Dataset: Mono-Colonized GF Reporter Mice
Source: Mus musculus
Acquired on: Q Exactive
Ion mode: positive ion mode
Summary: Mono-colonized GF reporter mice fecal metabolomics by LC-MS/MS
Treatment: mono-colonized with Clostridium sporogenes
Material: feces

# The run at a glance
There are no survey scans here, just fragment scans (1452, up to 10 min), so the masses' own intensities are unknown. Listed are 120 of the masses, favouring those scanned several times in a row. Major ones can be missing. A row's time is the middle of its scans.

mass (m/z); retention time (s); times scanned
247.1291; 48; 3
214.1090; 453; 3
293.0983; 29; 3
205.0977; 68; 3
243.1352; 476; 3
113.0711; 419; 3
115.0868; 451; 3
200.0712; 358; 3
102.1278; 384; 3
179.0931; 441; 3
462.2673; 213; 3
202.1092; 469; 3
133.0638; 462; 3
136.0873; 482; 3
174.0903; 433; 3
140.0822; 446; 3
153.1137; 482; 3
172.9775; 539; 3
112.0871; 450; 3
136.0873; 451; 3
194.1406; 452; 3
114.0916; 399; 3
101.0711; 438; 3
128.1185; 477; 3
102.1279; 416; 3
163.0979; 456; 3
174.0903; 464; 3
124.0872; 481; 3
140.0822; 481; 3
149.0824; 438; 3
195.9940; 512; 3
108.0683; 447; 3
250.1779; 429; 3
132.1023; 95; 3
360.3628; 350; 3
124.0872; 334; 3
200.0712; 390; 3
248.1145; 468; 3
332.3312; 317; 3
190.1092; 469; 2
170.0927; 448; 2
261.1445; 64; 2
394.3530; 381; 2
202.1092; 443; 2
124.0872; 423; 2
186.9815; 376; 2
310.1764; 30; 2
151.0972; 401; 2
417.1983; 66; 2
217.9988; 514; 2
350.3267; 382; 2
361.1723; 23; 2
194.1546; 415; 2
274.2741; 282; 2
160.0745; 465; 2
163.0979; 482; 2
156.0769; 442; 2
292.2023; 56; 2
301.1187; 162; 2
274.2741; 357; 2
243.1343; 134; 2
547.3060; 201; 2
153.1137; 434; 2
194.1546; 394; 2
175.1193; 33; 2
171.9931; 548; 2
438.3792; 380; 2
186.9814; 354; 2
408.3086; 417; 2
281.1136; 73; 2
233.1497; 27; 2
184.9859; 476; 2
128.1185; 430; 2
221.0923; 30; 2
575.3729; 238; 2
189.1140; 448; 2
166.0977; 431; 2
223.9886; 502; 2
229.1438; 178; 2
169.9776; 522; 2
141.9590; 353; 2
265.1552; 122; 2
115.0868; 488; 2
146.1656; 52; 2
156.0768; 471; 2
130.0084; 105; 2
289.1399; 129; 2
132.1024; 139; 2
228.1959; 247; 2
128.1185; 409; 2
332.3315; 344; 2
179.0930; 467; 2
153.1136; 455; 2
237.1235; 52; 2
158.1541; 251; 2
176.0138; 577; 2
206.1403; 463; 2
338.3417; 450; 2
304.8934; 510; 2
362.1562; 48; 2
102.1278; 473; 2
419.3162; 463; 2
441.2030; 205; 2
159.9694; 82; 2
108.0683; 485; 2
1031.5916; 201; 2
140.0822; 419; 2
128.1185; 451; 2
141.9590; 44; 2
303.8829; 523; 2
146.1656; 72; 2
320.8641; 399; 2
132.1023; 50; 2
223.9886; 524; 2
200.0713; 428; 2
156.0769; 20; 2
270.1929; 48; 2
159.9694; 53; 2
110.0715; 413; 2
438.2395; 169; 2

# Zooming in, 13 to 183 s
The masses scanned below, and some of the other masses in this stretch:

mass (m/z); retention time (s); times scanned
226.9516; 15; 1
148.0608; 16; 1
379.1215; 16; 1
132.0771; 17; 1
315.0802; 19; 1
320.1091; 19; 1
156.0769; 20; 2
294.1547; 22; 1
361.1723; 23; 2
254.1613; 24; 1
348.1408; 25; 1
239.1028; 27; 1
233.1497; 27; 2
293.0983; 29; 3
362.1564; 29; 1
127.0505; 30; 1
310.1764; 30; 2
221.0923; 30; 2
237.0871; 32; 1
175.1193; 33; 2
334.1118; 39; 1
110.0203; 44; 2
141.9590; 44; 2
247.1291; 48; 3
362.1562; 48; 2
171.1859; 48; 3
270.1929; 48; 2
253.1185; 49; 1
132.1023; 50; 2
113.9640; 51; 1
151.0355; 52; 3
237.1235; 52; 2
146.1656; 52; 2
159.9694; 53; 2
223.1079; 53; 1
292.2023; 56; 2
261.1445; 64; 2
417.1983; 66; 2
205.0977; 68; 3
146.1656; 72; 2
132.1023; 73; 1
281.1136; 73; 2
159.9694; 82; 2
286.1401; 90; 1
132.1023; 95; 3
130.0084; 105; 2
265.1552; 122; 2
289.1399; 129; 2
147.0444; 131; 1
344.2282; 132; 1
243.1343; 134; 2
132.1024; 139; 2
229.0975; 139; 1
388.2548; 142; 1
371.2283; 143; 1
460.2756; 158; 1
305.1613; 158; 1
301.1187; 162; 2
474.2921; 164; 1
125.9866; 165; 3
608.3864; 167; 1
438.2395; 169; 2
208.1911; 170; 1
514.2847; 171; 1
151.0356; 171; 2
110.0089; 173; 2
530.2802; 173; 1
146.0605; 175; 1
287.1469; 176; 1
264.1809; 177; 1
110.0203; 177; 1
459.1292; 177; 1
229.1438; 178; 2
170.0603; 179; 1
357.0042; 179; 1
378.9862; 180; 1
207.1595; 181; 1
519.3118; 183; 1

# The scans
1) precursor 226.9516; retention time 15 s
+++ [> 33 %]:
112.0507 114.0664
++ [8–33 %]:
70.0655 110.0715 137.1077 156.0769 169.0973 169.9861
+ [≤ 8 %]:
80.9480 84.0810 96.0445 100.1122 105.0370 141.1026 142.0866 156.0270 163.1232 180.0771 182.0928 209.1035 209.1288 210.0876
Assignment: Reads as salt cluster ion. A better scan would help confirm this.

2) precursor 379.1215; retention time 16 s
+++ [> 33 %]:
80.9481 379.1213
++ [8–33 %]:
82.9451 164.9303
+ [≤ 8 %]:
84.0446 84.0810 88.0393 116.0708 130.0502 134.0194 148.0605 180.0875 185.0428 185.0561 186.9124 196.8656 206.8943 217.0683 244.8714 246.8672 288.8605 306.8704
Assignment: By mass alone: 130.0502 C5H8NO3+, 116.0708 C5H10NO2+, 84.0810 C5H10N+. No confident formula. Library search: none.

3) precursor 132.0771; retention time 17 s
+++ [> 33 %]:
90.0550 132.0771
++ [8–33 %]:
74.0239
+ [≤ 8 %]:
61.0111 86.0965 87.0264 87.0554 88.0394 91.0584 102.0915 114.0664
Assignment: Assigned ions: 90.0550 C3H8NO2+, 88.0394 C3H6NO2+, 87.0554 C3H7N2O+, 74.0239 C2H4NO2+. [M+H]+ of C4H9N3O2, probably Creatine, CN(CC(=O)O)C(=N)N. Likely class: Carboxylic acids and derivatives.
Chance of each structure for C4H9N3O2 [M+H]+:
- Creatine, CN(CC(=O)O)C(=N)N 87%
- other 13%

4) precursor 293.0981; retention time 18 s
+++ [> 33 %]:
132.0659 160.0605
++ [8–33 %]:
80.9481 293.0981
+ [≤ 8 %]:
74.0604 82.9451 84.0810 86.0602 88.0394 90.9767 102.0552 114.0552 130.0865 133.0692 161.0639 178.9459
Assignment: Fragments: 160.0605 C6H10NO4+, 132.0659 C5H10NO3+, 86.0602 C4H8NO+. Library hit: EDTA; C10H16N2O8; [M+H]+; O=C(O)CN(CCN(CC(=O)O)CC(=O)O)CC(=O)O. Regioisomers cannot be ruled out by MS2. Compound class: Organic acids and derivatives > Carboxylic acids and derivatives.

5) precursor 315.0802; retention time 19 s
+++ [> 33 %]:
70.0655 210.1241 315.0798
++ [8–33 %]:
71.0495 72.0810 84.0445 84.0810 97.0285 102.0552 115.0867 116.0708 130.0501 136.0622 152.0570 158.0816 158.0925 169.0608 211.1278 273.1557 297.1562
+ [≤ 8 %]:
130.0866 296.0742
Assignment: Ion C10H16N2NaO8+, likely [M+Na]+ of C10H16N2O8; structure open. Likely class: Carboxylic acids and derivatives. Another ion of the same compound would help confirm this.

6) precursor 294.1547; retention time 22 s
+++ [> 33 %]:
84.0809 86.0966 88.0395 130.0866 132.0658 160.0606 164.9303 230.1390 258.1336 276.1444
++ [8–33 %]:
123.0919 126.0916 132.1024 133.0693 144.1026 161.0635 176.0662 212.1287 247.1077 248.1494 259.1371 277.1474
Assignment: Peaks explained: 276.1444 C12H22NO6+, 160.0606 C6H10NO4+, 132.0658 C5H10NO3+, 84.0809 C5H10N+. Ion C12H24NO7+, likely [M+H]+ of C12H23NO7; structure open.
Chance of each structure for C12H23NO7 [M+H]+:
- CC(C)CC(NC(C=O)C(O)C(O)C(O)CO)C(=O)O 11%
- other 89%

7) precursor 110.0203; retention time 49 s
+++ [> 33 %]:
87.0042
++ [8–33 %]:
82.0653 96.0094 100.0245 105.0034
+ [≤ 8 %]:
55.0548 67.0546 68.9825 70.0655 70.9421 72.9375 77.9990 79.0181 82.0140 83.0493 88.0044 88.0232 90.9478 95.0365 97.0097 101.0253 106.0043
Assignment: Reads as inorganic or metal-containing ion.

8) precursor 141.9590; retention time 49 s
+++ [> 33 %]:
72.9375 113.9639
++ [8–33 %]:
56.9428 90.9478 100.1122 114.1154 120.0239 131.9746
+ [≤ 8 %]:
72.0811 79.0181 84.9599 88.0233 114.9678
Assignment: Reads as inorganic or metal-containing ion.

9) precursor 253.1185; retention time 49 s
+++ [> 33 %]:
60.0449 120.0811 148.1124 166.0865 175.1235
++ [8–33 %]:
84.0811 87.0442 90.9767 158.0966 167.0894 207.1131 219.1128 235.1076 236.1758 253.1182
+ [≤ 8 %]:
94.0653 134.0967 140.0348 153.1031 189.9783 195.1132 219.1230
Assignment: Losses from the precursor: CH2O2 to 207.1131. [M+H]+ of C12H16N2O4; probably Ser-phe, NC(CO)C(=O)NC(Cc1ccccc1)C(=O)O or a near isomer. Likely class: Carboxylic acids and derivatives.

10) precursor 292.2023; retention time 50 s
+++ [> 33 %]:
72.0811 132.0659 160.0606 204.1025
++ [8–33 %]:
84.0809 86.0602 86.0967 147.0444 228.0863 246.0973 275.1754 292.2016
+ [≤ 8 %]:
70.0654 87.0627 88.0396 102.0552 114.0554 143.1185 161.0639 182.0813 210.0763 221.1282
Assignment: Losses from the precursor: NH3 to 275.1754. Assigned product ions: 275.1754 C16H23N2O2+, 204.1025 C12H14NO2+, 147.0444 C9H7O2+, 72.0811 C4H10N+. Ion formula probably C16H26N3O2+. Much of the strong signal is not assigned to this ion.

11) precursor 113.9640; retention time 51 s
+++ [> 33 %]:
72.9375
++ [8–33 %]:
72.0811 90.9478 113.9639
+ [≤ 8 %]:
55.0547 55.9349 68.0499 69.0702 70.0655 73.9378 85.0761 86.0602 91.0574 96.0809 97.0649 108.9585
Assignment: Reads as iron adduct ion (FeC2H4NO+).

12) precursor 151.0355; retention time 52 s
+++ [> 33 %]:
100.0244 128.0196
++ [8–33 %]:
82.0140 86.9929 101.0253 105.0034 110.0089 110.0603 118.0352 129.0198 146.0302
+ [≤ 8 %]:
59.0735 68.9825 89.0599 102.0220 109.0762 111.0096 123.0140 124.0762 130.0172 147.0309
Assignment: Reads as magnesium adduct ion (MgC5H7N2O2+).

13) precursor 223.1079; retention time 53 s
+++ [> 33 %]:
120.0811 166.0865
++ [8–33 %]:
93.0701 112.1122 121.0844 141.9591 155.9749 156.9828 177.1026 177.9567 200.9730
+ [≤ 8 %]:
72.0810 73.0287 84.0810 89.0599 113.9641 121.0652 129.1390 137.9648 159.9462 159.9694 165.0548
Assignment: Losses from the precursor: CH2O2 to 177.1026. Peaks explained: 177.1026 C10H13N2O+, 166.0865 C9H12NO2+, 165.0548 C9H9O3+, 120.0811 C8H10N+, 93.0701 C7H9+, 72.0810 C4H10N+. [M+H]+ of C11H14N2O3; probably Glycyl-phenylalanine, NCC(=O)NC(Cc1ccccc1)C(=O)O or a near isomer. Likely class: Carboxylic acids and derivatives.

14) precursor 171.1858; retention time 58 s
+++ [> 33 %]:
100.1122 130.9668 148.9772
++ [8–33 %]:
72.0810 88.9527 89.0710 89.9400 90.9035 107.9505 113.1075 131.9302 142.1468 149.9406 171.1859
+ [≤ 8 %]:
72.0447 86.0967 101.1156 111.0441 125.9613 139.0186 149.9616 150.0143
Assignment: Ion formula C10H23N2+; adduct and structure open. A better scan would help confirm this. Much of the strong signal is not assigned to this ion.

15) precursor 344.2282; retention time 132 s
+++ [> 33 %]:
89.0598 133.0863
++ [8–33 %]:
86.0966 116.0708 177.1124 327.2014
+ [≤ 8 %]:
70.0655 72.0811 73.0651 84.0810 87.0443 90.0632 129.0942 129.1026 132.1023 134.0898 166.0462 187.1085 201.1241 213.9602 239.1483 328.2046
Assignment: [M+NH4]+ of C14H30O8: heptaethylene glycol, OCCOCCOCCOCCOCCOCCOCCO. Likely class: Organooxygen compounds.
Chance of each structure for C14H30O8 [M+NH4]+:
- heptaethylene glycol, OCCOCCOCCOCCOCCOCCOCCO 94%
- other 6%

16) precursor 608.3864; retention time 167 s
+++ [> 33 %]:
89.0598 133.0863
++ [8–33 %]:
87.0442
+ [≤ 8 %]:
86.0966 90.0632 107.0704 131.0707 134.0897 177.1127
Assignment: Assigned product ions: 177.1127 C8H17O4+, 133.0863 C6H13O3+, 89.0598 C4H9O2+, 87.0442 C4H7O2+. [M+NH4]+ of C26H54O14. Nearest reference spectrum HO-PEG13-OH, OCCOCCOCCOCCOCCOCCOCCOCCOCCOCCOCCOCCOCCO; the fit is partial, so an isomer is as likely.

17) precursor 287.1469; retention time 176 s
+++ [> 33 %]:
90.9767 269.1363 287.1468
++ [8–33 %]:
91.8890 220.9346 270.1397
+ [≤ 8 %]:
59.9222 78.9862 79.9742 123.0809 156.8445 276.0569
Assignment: Losses from the precursor: H2O to 269.1363. By mass alone: 123.0809 C8H11O+. No confident formula. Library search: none.

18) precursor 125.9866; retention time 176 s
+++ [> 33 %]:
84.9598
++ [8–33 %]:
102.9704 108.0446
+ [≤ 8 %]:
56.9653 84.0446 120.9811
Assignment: Reads as calcium adduct ion (CaC3H4NO2+).

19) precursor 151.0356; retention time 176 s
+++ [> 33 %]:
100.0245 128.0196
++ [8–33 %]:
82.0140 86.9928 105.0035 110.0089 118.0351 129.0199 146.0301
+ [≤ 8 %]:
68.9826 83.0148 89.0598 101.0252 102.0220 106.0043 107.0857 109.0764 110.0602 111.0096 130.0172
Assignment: Reads as magnesium adduct ion (MgC5H7N2O2+).

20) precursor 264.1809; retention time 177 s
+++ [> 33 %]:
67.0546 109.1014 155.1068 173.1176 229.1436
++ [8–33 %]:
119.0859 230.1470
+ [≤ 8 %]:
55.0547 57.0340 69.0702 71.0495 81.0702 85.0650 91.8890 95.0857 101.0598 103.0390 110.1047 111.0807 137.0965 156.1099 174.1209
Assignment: Losses from the precursor: H2O + NH3 to 229.1436, C3H9NO2 to 173.1176. Fragment formulas: 229.1436 C12H21O4+, 173.1176 C9H17O3+, 109.1014 C8H13+. A weak lead: MG 9:1;O, C12H22O5, [M+NH4]+.

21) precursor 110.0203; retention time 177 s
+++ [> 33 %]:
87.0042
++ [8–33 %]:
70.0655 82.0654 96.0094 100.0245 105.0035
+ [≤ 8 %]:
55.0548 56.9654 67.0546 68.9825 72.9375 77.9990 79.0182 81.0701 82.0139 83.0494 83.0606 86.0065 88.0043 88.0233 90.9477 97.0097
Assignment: Reads as inorganic or metal-containing ion.

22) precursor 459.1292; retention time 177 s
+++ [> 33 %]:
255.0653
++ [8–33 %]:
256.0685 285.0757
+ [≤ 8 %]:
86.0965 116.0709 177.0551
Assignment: Fragment formulas: 285.0757 C16H13O5+, 255.0653 C15H11O4+, 177.0551 C10H9O3+. Ion formula probably C23H23O10+.

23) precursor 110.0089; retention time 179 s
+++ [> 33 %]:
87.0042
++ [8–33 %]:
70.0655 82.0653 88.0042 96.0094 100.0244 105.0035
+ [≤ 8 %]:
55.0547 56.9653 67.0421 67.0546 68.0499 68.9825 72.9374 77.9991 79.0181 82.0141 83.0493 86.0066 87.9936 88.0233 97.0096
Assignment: Reads as magnesium adduct ion (MgC3H4NO2+).

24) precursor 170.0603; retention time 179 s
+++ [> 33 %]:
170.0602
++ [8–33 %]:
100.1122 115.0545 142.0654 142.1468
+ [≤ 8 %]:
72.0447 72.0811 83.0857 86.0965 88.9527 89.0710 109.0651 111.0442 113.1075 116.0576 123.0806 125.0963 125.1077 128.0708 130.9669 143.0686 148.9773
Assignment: Losses from the precursor: CO to 142.0654. Ion formula probably C11H8NO+. A better scan would help confirm this.

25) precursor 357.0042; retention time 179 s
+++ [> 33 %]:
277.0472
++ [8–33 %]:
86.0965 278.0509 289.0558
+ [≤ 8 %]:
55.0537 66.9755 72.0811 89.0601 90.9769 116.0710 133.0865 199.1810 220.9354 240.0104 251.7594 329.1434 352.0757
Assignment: Losses from the precursor: SO3 to 277.0472. By mass alone: 116.0710 C5H10NO2+, 86.0965 C5H12N+, 72.0811 C4H10N+. Possible markers: 86.0965 (leucine or isoleucine immonium). No confident formula. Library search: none.

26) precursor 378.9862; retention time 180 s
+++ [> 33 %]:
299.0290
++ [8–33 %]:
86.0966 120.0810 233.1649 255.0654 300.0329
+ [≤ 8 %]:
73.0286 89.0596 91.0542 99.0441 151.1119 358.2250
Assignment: Losses from the precursor: SO3 to 299.0290. By mass alone: 120.0810 C8H10N+, 99.0441 C5H7O2+, 91.0542 C7H7+, 89.0596 C4H9O2+, 86.0966 C5H12N+. Possible markers: 120.0810 (phenylalanine immonium). No confident formula. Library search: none.

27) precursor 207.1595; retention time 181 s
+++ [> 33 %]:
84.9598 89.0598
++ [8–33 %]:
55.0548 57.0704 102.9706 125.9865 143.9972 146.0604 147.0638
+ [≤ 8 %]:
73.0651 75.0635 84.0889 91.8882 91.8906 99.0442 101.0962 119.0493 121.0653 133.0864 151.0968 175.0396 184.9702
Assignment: Fragment formulas: 133.0864 C6H13O3+, 89.0598 C4H9O2+, 57.0704 C4H9+, 55.0548 C4H7+. Ion formula C10H23O4+; adduct and structure open. Much of the strong signal is not assigned to this ion.

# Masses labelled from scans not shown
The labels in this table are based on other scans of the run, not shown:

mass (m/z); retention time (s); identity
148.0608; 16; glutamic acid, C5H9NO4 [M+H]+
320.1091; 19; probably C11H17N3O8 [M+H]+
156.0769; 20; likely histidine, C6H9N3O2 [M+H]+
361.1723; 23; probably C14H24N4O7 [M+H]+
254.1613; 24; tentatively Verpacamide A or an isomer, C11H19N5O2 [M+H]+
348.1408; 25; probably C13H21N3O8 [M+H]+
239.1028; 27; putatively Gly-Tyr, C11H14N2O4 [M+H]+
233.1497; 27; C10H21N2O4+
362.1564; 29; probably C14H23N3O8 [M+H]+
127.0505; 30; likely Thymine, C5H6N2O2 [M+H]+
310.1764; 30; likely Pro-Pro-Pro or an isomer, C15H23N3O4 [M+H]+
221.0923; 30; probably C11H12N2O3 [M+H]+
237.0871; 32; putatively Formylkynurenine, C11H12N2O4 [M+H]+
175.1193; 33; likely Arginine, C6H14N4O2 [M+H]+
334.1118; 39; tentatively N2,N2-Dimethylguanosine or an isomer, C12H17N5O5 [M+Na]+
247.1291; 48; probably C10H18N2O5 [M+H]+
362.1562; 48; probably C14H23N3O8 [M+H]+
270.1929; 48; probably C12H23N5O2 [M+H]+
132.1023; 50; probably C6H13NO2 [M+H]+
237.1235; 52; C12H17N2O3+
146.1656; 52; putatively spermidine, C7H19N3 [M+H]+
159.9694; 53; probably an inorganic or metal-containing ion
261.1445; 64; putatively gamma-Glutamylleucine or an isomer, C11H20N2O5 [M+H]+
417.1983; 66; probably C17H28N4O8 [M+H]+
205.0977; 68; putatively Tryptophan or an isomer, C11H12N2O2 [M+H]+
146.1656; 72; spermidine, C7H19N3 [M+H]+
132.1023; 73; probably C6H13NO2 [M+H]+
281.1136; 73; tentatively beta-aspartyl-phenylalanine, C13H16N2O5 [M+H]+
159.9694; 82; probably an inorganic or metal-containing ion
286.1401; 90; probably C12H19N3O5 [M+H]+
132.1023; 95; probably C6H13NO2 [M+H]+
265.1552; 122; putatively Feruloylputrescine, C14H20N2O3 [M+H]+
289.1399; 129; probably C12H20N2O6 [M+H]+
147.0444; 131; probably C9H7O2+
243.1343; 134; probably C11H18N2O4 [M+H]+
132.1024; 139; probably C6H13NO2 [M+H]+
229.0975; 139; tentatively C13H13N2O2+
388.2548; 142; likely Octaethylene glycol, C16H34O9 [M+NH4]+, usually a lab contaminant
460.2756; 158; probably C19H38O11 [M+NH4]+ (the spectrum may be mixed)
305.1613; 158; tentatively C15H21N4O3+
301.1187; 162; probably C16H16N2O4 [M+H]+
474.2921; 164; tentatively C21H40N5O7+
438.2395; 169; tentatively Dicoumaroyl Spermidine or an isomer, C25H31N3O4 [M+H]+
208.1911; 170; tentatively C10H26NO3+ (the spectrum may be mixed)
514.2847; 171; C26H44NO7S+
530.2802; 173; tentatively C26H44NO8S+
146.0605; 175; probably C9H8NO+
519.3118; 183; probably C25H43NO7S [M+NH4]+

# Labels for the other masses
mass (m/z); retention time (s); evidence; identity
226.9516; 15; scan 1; probably a salt cluster ion
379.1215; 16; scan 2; unassigned
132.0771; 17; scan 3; likely Creatine, C4H9N3O2 [M+H]+
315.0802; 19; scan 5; probably C10H16N2O8 [M+Na]+
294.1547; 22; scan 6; probably C12H23NO7 [M+H]+
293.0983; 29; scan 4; putatively EDTA, C10H16N2O8 [M+H]+, usually a lab contaminant
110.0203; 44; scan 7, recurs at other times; probably an inorganic or metal-containing ion (perhaps background, or a peak's tail)
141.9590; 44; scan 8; probably an inorganic or metal-containing ion
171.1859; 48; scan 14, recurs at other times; probably C10H23N2+ (the spectrum may be mixed) (perhaps background, or a peak's tail)
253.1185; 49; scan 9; likely Ser-phe or an isomer, C12H16N2O4 [M+H]+
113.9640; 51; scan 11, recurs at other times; probably an iron adduct ion (perhaps background, or a peak's tail)
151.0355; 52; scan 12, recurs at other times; probably a magnesium adduct ion (perhaps background, or a peak's tail)
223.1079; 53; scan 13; likely Glycyl-phenylalanine or an isomer, C11H14N2O3 [M+H]+
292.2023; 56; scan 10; tentatively C16H26N3O2+ (the spectrum may be mixed)
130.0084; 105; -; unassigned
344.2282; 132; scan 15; heptaethylene glycol, C14H30O8 [M+NH4]+, usually a lab contaminant
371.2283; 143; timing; probably [M+H]+ of the molecule that gives 388.2548 (likely Octaethylene glycol), usually a lab contaminant
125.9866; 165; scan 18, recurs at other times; probably a calcium adduct ion (perhaps background, or a peak's tail)
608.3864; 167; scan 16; tentatively HO-PEG13-OH or an isomer, C26H54O14 [M+NH4]+, usually a lab contaminant
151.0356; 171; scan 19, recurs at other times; probably a magnesium adduct ion (perhaps background, or a peak's tail)
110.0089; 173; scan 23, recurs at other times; probably a magnesium adduct ion (perhaps background, or a peak's tail)
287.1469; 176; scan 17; unassigned
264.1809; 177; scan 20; tentatively MG 9:1;O, C12H22O5 [M+NH4]+
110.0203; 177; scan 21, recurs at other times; probably an inorganic or metal-containing ion (perhaps background, or a peak's tail)
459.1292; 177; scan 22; tentatively C23H23O10+
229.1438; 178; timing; probably [M+H-H2O]+ of the molecule that gives 264.1809 (tentatively MG 9:1;O)
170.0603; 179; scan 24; tentatively C11H8NO+
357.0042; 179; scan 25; unassigned
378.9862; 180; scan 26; unassigned
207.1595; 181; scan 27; probably C10H23O4+ (the spectrum may be mixed)

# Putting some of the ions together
- At 142 s, 2 masses probably come from one molecule, likely Octaethylene glycol (C16H34O9), usually a lab contaminant: 388.2548 [M+NH4]+ and 371.2283 [M+H]+.
- At 177 s, 2 masses probably come from one molecule, tentatively MG 9:1;O (C12H22O5): 264.1809 [M+NH4]+ and 229.1438 [M+H-H2O]+.